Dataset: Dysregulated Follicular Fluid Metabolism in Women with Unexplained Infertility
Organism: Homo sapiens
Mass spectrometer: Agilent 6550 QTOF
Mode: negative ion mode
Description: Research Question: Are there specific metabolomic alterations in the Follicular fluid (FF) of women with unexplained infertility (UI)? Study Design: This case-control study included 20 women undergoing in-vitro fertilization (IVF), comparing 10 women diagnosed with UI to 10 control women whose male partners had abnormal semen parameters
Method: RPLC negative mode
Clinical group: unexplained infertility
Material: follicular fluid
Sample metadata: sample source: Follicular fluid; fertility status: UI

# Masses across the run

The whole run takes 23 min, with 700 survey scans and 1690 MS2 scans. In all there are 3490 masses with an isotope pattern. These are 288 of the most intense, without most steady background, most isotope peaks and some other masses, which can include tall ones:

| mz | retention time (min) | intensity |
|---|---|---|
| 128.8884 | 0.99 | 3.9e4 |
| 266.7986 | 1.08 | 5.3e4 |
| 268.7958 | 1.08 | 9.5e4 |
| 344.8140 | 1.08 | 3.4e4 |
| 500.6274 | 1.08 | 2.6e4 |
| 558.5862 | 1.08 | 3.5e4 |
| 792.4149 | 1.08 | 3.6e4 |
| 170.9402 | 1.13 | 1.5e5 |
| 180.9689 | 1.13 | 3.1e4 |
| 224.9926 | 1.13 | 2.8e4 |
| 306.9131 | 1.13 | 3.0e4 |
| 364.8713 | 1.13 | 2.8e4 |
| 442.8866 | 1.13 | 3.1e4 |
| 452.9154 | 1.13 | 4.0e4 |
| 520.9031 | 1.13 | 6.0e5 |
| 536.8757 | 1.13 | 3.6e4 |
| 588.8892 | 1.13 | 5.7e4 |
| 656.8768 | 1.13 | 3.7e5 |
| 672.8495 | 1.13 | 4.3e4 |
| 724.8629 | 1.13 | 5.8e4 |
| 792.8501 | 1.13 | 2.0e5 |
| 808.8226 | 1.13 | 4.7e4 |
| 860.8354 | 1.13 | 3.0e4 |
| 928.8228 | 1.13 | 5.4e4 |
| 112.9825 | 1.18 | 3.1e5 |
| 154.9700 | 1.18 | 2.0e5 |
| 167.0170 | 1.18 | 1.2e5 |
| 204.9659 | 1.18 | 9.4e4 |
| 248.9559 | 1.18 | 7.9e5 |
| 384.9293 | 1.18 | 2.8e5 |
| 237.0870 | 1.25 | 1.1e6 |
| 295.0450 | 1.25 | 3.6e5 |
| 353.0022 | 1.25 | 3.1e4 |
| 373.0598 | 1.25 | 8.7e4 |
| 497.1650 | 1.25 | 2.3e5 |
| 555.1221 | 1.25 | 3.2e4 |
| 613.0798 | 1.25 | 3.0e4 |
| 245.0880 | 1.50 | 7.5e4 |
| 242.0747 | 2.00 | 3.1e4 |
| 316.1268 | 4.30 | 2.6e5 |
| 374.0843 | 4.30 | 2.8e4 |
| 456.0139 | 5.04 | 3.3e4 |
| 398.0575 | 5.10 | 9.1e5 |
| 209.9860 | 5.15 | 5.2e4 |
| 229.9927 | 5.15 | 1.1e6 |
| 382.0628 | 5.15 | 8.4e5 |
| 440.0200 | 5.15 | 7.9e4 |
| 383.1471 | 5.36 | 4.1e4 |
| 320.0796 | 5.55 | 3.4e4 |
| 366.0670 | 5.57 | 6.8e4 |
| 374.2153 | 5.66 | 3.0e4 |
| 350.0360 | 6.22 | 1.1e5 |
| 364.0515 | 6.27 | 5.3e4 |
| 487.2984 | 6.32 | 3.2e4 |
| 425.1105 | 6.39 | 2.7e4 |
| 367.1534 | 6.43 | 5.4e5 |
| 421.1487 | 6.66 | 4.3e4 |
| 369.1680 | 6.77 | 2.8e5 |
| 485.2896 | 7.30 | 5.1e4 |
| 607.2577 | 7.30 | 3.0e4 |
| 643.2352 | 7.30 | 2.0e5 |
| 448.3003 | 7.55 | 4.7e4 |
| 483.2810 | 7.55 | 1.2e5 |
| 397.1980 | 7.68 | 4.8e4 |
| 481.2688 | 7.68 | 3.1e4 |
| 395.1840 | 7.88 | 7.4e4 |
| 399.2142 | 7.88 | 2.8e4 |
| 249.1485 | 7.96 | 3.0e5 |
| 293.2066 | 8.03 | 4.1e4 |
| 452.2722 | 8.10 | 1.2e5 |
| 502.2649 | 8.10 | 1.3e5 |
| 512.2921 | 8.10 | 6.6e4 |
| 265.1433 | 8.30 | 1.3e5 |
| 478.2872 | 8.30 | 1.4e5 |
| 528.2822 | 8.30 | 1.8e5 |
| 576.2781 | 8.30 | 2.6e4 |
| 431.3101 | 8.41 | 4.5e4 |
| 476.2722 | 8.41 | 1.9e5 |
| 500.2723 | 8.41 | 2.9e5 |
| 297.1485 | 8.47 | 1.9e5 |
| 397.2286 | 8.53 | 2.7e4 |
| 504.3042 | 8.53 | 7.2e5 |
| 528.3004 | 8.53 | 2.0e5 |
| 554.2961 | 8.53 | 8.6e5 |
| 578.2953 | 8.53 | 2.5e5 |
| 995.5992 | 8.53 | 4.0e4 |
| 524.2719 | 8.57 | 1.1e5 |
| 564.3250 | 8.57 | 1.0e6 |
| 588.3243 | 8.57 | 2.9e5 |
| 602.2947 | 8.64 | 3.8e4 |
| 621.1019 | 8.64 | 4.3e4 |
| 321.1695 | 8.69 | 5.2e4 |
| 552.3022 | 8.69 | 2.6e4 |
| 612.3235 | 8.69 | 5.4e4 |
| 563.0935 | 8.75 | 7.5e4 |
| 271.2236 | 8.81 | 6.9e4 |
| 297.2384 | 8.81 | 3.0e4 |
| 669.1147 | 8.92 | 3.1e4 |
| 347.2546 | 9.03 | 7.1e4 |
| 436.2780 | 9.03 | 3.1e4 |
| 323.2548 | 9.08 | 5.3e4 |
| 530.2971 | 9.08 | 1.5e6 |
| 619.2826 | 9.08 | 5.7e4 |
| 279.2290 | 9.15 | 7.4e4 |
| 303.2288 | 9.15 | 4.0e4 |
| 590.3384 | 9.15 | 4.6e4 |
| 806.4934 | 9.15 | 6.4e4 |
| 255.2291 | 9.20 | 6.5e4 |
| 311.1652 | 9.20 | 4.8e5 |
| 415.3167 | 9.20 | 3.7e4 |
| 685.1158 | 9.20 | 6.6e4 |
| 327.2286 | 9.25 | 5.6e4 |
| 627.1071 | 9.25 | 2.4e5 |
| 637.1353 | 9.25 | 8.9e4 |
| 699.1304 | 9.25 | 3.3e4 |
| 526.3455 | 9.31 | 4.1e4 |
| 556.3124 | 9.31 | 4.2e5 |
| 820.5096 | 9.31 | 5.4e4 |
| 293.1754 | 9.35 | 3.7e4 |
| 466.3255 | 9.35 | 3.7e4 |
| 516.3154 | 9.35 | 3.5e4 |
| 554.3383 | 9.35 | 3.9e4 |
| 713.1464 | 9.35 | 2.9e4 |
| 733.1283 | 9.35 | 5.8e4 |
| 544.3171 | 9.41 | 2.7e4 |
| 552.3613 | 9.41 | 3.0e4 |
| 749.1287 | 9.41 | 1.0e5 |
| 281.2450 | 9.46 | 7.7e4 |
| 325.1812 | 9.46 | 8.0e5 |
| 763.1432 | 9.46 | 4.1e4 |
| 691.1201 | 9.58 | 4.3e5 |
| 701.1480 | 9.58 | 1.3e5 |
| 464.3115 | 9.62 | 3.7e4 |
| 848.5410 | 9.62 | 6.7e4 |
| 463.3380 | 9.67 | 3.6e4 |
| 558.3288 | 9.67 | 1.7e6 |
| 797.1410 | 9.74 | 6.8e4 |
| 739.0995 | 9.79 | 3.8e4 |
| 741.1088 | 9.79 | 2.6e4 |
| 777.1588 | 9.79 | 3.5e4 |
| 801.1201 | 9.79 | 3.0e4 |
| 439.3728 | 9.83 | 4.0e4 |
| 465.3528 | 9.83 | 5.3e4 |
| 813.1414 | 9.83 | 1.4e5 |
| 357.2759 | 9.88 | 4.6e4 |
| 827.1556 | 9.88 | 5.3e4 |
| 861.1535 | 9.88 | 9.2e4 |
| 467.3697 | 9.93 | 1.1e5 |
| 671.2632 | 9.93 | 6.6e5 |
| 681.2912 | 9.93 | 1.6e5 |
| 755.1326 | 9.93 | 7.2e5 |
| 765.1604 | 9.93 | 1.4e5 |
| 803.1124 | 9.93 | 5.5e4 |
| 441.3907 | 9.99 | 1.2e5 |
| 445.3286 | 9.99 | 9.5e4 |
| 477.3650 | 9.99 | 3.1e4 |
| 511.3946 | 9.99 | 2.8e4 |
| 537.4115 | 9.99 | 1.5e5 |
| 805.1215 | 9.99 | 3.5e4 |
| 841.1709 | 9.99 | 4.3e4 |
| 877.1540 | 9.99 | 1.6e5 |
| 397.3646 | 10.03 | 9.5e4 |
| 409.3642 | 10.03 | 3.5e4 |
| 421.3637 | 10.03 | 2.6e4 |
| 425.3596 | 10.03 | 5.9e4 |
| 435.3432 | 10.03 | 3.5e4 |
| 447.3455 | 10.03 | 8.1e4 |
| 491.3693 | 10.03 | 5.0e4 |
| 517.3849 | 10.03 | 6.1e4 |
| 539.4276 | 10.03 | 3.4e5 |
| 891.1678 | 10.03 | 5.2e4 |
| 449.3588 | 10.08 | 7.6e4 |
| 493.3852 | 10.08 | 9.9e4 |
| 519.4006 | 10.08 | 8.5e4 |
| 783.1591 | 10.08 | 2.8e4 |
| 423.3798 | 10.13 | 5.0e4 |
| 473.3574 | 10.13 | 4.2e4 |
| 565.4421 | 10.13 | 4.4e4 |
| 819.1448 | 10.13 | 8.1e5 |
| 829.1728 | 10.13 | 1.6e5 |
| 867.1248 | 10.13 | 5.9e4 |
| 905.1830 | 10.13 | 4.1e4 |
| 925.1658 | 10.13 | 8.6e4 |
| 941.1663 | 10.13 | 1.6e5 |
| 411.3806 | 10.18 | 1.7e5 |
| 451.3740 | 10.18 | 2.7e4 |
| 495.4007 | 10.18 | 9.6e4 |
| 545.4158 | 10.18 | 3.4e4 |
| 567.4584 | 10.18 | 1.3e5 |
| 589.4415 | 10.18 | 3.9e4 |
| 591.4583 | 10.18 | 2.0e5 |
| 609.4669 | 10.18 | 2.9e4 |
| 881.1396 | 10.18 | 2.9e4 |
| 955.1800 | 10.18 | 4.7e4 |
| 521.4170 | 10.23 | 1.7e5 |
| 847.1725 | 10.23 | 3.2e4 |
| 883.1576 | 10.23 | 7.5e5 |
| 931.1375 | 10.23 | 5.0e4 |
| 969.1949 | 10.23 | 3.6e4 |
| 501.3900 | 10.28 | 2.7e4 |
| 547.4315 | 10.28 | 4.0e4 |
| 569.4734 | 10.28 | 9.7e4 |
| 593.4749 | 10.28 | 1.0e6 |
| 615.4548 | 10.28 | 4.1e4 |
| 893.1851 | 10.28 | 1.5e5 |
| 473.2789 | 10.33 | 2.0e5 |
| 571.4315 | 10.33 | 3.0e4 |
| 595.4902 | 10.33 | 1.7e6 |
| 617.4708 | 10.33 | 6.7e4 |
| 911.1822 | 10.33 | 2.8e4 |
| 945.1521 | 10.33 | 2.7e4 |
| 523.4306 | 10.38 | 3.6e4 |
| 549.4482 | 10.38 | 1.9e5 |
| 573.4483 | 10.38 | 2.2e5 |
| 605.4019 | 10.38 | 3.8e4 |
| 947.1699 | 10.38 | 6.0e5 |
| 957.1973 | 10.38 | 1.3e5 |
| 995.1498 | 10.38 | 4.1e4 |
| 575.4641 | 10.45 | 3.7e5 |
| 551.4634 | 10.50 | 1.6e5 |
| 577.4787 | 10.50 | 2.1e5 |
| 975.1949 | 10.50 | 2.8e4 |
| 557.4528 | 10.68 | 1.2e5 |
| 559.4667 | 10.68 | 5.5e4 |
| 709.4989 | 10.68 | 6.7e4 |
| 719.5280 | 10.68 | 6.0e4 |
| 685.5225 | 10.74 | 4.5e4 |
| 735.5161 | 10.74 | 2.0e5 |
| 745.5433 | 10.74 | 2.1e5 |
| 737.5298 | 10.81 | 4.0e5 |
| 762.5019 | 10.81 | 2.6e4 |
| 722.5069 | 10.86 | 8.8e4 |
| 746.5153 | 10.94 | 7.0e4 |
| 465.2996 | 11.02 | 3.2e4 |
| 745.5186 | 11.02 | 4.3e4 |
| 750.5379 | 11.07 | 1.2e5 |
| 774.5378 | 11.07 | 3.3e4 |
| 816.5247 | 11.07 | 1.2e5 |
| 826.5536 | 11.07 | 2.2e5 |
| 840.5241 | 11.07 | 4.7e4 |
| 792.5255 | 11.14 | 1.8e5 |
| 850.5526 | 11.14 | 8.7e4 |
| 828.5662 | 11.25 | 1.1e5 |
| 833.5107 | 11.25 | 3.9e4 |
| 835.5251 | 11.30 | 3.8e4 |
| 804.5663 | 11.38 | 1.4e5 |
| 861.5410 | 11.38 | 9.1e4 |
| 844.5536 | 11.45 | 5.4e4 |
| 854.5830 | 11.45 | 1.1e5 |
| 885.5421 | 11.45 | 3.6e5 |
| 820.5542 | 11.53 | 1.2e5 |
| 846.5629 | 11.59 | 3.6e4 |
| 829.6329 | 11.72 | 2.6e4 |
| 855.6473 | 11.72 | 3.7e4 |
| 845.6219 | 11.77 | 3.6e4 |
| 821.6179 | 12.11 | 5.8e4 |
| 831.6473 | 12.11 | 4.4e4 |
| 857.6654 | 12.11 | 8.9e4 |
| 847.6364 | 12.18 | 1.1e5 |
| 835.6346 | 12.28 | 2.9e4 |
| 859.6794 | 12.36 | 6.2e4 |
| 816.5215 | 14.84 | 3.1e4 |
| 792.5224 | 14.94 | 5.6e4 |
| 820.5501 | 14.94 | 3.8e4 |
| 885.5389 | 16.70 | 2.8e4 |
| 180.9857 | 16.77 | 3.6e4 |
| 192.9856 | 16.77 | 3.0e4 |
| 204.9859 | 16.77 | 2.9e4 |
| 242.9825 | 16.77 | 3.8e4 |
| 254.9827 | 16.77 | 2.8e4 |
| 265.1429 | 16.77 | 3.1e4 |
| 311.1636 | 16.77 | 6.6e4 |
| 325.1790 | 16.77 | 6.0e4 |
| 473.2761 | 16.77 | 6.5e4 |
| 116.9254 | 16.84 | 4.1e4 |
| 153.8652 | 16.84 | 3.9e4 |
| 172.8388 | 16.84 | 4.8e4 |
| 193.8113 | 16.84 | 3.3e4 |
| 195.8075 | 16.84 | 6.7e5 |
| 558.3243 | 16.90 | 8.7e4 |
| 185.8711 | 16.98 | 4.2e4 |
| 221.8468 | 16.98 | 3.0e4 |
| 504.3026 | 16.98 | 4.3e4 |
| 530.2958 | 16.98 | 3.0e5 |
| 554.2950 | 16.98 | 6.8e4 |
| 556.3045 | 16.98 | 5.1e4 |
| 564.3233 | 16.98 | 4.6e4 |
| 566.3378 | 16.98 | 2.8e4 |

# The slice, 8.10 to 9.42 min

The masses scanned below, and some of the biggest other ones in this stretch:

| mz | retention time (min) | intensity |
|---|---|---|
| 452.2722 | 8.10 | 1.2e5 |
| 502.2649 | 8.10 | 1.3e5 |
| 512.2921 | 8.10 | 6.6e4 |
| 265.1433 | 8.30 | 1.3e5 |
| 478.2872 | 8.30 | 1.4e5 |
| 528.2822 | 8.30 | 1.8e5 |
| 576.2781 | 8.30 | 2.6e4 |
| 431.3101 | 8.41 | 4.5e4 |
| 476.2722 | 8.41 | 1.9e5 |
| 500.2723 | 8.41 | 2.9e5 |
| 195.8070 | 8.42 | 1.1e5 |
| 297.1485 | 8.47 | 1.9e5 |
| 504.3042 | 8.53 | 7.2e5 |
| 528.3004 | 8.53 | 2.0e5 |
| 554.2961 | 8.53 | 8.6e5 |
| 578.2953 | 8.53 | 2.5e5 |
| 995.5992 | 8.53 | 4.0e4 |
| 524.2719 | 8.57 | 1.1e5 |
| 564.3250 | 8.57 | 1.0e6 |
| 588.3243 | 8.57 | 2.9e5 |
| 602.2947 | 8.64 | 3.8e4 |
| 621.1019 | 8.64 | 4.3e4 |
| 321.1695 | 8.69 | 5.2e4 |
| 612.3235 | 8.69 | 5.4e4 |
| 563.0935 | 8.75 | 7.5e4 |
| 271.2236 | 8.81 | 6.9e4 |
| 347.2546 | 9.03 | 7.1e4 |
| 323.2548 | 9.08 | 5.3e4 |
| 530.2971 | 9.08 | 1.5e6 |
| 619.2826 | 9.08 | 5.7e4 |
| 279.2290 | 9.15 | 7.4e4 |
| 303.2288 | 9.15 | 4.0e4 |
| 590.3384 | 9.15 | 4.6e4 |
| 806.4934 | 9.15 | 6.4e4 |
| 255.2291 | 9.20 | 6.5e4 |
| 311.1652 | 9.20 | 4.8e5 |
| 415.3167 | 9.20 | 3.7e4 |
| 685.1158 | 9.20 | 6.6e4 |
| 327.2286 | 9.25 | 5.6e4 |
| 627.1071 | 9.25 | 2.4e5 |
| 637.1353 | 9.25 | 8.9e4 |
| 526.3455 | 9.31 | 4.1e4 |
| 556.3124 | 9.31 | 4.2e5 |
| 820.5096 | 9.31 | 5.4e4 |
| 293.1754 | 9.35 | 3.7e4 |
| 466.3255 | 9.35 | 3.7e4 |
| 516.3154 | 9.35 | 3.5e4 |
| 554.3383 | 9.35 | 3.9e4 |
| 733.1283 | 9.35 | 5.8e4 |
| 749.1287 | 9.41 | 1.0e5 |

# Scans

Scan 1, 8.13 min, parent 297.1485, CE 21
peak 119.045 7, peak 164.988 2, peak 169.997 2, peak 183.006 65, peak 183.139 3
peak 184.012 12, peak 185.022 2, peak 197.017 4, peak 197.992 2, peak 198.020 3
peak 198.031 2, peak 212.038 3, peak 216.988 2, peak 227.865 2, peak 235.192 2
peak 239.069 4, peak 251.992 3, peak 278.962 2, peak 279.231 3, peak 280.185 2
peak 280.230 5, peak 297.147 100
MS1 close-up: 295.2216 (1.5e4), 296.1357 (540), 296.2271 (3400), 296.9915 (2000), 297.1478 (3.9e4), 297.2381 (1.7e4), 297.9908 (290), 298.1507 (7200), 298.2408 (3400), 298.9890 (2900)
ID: Composition C19H21O3-; not identified further. This scan alone may not settle the call.

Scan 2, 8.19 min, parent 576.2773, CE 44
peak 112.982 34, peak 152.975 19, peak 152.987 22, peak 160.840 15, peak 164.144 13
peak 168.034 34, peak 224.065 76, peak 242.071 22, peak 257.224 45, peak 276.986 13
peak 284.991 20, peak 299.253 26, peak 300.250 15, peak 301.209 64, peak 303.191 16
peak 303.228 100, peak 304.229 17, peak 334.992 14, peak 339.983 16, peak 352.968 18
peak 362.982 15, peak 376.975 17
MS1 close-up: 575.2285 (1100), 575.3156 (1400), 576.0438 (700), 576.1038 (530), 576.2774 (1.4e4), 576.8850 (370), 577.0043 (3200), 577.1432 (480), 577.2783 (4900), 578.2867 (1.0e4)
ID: Best ion formula, uncertain: C26H49ClNNaO7P-. Another ion of the same compound would help confirm this.

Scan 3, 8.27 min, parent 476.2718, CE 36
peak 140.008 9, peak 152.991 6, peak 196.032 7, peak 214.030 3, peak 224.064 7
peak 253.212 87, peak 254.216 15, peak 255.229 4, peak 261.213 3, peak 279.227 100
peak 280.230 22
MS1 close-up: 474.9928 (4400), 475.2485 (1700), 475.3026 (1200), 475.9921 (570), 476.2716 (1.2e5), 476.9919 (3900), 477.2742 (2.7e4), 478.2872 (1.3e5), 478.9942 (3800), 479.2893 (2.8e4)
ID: Best ion formula, uncertain: C23H43NO7P-. This scan alone may not settle the call.

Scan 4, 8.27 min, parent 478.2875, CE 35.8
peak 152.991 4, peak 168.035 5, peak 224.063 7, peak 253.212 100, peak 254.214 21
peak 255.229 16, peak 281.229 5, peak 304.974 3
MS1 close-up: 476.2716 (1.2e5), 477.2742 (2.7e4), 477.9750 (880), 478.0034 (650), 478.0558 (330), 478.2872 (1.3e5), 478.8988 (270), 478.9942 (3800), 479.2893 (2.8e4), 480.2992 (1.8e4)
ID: Best ion formula, uncertain: C23H45NO7P-. This scan alone may not settle the call. Much of the strong signal is not assigned to this ion.

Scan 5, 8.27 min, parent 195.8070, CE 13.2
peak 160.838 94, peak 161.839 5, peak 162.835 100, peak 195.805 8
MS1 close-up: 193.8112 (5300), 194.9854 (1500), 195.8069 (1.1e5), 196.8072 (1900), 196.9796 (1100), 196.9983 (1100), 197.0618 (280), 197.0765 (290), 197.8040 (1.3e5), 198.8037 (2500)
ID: Likely inorganic or metal-containing ion. Confidence 0.80.

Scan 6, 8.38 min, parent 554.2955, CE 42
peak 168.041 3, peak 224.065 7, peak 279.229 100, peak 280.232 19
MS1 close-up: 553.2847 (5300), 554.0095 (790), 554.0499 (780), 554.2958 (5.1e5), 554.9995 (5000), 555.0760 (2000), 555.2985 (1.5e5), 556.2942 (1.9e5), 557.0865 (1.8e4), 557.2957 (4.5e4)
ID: Tentatively the lipid LPC 18:2 (C26H50NO7P, [M+Cl]-). This scan alone may not settle the call. Confidence 0.65.
Peaks:
279.229 C18H31O2-

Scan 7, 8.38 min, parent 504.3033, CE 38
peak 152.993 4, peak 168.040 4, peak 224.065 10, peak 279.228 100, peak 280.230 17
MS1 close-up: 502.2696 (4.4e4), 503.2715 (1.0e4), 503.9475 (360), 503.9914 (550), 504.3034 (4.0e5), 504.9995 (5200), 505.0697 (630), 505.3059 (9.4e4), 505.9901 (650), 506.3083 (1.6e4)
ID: Composition C25H47NO7P-; not identified further. This scan alone may not settle the call.

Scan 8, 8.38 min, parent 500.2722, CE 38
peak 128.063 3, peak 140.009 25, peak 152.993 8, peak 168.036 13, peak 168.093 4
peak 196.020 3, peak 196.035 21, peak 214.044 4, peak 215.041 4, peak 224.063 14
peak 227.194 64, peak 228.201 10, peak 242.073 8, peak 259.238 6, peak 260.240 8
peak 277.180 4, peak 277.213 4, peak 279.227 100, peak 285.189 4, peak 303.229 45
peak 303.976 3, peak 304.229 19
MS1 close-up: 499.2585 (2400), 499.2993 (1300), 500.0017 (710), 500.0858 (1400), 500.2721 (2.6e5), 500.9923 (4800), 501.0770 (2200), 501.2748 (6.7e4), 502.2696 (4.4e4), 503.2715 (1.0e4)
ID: Best ion formula, uncertain: C23H44NNaO7P-. Another ion of the same compound would help confirm this. Confidence 0.76.
Peaks:
152.993 CH7NaO5P-
196.035 C3H12NNaO5P-
279.227 C16H32NaO2-
303.229 C18H32NaO2-

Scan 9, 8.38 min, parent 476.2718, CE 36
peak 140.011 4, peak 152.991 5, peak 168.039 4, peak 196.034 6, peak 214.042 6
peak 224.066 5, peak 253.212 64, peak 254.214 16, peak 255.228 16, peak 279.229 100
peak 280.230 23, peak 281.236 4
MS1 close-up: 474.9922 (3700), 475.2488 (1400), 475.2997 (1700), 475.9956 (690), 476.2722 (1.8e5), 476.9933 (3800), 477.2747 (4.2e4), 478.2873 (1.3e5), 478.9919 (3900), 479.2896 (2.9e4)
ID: Best ion formula, uncertain: C23H43NO7P-. This scan alone may not settle the call.

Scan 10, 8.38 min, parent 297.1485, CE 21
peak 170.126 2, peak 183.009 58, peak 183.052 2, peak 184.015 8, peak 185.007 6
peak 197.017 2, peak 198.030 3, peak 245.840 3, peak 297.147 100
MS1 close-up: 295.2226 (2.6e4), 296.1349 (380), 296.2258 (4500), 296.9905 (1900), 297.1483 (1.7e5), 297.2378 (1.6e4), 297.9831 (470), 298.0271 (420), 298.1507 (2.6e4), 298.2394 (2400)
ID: Composition C19H21O3-; not identified further. This scan alone may not settle the call.

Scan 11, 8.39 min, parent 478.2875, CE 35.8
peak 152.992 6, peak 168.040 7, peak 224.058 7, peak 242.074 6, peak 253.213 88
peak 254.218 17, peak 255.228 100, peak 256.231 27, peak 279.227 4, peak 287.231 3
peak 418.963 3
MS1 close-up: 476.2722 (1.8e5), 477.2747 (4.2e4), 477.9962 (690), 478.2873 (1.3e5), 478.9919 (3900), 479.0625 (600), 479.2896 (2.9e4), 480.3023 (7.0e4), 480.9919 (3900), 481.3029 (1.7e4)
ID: Best ion formula, uncertain: C23H45NO7P-. This scan alone may not settle the call. Much of the strong signal is not assigned to this ion.

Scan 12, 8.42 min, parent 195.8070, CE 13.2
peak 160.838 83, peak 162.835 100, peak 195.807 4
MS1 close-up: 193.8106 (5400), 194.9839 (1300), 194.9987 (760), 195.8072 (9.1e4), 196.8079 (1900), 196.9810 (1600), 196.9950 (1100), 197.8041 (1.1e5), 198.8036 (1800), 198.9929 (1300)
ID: Likely inorganic or metal-containing ion. Confidence 0.80.

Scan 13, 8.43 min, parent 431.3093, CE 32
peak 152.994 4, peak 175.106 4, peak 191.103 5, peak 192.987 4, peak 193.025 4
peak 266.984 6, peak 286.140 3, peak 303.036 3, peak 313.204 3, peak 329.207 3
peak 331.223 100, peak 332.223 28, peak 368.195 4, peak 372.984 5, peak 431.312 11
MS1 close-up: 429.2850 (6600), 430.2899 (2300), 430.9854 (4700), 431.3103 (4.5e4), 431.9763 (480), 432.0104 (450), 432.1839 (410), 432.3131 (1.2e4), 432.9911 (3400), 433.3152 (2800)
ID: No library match. Formula candidates: C22H43N2O6-, score 0.48.

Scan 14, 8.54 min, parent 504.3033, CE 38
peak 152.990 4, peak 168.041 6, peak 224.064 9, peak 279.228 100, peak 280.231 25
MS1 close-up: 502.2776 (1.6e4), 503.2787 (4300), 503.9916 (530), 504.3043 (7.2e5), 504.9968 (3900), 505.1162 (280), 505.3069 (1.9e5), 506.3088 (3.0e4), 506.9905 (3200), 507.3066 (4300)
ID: Composition C25H47NO7P-; not identified further. This scan alone may not settle the call.

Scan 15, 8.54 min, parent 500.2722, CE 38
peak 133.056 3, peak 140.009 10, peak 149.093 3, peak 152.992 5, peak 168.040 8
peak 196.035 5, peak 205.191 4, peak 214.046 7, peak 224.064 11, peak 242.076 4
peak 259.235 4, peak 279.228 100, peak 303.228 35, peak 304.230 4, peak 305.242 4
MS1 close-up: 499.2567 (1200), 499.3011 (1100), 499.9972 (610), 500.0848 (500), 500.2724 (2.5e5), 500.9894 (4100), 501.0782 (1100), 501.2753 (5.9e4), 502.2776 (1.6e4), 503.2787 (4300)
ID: Tentatively the lipid LPE 18:1 (C23H46NO7P, [M+Na-2H]-). Another ion of the same compound would help confirm this. Confidence 0.61.
Peaks:
152.992 CH7NaO5P-
196.035 C3H12NNaO5P-
224.064 C5H16NNaO5P-
279.228 C16H32NaO2-
303.228 C18H32NaO2-

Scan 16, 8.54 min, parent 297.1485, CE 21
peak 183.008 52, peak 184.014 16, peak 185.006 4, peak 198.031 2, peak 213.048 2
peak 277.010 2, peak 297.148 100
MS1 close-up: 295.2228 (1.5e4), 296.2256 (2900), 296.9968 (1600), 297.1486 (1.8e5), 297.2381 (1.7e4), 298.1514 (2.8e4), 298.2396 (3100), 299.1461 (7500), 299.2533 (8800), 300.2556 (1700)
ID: Best ion formula, uncertain: C19H21O3-. This scan alone may not settle the call. Confidence 0.89.

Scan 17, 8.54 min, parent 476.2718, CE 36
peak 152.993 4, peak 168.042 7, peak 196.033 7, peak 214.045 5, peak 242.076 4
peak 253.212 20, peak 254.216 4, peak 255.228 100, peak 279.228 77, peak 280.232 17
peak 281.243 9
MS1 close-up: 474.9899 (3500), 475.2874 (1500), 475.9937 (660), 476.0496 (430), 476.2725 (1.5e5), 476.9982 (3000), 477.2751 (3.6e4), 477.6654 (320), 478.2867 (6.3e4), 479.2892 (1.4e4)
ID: Composition C23H43NO7P-; not identified further. This scan alone may not settle the call. Much of the strong signal is not assigned to this ion.

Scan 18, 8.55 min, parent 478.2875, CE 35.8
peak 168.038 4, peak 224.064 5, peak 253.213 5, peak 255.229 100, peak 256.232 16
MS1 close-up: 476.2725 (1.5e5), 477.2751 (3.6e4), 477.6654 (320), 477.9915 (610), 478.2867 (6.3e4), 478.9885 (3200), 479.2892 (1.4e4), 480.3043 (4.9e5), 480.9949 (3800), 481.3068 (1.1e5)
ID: Best ion formula, uncertain: C23H45NO7P-. This scan alone may not settle the call. Much of the strong signal is not assigned to this ion.

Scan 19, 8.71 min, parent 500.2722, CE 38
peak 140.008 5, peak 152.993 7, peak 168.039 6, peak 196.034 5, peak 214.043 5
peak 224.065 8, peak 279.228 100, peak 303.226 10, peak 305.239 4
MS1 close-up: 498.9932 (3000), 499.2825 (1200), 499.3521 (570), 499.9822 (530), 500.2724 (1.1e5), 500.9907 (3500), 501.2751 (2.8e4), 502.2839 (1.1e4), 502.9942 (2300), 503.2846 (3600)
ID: Tentatively the lipid LPE 18:1 (C23H46NO7P, [M+Na-2H]-). Another ion of the same compound would help confirm this. Confidence 0.63.
Peaks:
152.993 CH7NaO5P-
196.034 C3H12NNaO5P-
224.065 C5H16NNaO5P-
279.228 C16H32NaO2-

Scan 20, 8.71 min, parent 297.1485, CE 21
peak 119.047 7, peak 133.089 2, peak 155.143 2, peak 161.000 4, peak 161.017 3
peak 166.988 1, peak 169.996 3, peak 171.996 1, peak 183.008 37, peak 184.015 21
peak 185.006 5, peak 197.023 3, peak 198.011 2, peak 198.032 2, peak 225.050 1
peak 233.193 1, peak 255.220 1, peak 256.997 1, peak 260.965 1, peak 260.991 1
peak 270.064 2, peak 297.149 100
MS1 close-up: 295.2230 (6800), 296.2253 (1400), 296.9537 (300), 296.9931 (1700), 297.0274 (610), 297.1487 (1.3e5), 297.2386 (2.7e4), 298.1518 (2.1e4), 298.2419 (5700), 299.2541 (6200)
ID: Best ion formula, uncertain: C19H21O3-. This scan alone may not settle the call. Confidence 0.87.

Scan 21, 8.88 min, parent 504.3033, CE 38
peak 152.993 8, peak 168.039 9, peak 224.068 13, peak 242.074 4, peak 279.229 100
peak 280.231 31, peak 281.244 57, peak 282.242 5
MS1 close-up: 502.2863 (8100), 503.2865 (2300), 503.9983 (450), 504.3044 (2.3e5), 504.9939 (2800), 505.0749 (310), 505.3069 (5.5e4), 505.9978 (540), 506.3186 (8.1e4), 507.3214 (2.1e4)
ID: Best ion formula, uncertain: C25H47NO7P-. Another ion of the same compound would help confirm this.

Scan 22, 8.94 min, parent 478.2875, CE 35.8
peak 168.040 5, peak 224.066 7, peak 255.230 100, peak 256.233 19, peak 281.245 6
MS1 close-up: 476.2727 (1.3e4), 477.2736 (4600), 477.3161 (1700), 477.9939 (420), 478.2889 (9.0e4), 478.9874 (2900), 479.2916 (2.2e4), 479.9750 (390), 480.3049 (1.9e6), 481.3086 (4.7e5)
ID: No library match. Formula candidates: C25H40N3O6-, score 0.15.

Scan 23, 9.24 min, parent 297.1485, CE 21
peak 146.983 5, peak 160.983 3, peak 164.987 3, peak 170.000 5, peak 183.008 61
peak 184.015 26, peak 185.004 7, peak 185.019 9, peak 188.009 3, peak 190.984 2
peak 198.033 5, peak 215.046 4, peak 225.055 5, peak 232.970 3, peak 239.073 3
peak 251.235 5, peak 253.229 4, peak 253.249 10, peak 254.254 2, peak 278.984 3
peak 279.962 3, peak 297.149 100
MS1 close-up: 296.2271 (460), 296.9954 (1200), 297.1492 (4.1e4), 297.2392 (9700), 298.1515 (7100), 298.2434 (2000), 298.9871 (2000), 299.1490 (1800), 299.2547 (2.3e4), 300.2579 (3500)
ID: Best ion formula, uncertain: C19H21O3-. This scan alone may not settle the call. Confidence 0.82.
Peaks:
225.055 C14H9O3-
297.149 C19H21O3- (precursor)

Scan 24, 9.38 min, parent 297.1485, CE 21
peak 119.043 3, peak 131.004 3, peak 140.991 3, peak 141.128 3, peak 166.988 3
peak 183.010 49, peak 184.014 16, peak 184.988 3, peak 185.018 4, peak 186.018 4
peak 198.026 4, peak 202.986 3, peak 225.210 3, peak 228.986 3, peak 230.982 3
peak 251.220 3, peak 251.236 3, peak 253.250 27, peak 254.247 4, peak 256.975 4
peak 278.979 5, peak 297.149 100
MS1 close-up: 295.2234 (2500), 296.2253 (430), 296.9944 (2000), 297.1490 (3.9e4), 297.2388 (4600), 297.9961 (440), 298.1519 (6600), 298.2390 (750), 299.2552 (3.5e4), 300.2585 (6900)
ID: Best ion formula, uncertain: C19H21O3-. This scan alone may not settle the call.

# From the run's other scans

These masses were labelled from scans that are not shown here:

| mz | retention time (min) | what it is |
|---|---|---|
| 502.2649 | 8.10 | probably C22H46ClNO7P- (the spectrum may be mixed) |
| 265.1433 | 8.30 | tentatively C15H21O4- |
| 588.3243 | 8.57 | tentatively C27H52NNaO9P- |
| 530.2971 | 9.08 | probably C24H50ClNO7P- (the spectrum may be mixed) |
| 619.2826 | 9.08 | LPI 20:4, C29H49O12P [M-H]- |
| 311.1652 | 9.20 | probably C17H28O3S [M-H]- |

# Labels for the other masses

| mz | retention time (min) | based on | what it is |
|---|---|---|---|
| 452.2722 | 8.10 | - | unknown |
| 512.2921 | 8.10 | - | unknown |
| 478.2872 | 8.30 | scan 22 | unknown |
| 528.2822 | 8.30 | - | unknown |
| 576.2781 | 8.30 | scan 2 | tentatively C26H49ClNNaO7P- |
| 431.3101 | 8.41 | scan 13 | unknown |
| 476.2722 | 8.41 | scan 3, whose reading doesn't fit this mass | unknown |
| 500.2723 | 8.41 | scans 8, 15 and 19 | tentatively LPE 18:1, C23H46NO7P [M+Na-2H]- |
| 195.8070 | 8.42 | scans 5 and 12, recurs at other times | probably an inorganic or metal-containing ion (perhaps background, or a peak's tail) |
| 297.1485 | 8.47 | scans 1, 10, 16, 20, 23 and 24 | probably C19H21O3- |
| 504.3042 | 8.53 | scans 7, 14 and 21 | probably C25H47NO7P- |
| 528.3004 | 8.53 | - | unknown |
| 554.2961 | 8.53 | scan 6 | tentatively LPC 18:2, C26H50NO7P [M+Cl]- |
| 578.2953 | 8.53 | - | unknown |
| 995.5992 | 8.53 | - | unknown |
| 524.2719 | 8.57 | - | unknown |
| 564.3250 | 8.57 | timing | probably [M+HCOO]- of the molecule that gives 554.2961 (tentatively LPC 18:2) |
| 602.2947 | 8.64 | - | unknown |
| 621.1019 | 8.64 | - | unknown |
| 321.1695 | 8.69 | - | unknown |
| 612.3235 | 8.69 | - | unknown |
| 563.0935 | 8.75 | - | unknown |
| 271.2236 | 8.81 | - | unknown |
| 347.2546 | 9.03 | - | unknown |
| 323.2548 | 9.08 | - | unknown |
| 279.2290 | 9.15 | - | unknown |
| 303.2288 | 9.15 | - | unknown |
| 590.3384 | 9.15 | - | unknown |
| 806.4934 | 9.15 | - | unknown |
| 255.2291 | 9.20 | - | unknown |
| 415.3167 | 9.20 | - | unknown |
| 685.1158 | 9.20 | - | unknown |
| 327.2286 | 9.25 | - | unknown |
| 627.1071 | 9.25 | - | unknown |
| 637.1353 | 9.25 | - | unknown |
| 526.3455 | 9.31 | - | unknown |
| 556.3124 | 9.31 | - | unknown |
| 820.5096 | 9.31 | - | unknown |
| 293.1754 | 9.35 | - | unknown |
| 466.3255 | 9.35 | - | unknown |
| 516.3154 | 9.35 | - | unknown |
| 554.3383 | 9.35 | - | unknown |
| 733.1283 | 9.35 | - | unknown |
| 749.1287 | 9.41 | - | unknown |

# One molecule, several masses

- At 8.53 min, 2 masses probably come from one molecule, tentatively LPC 18:2 (C26H50NO7P): 554.2961 [M+Cl]- and 564.3250 [M+HCOO]-.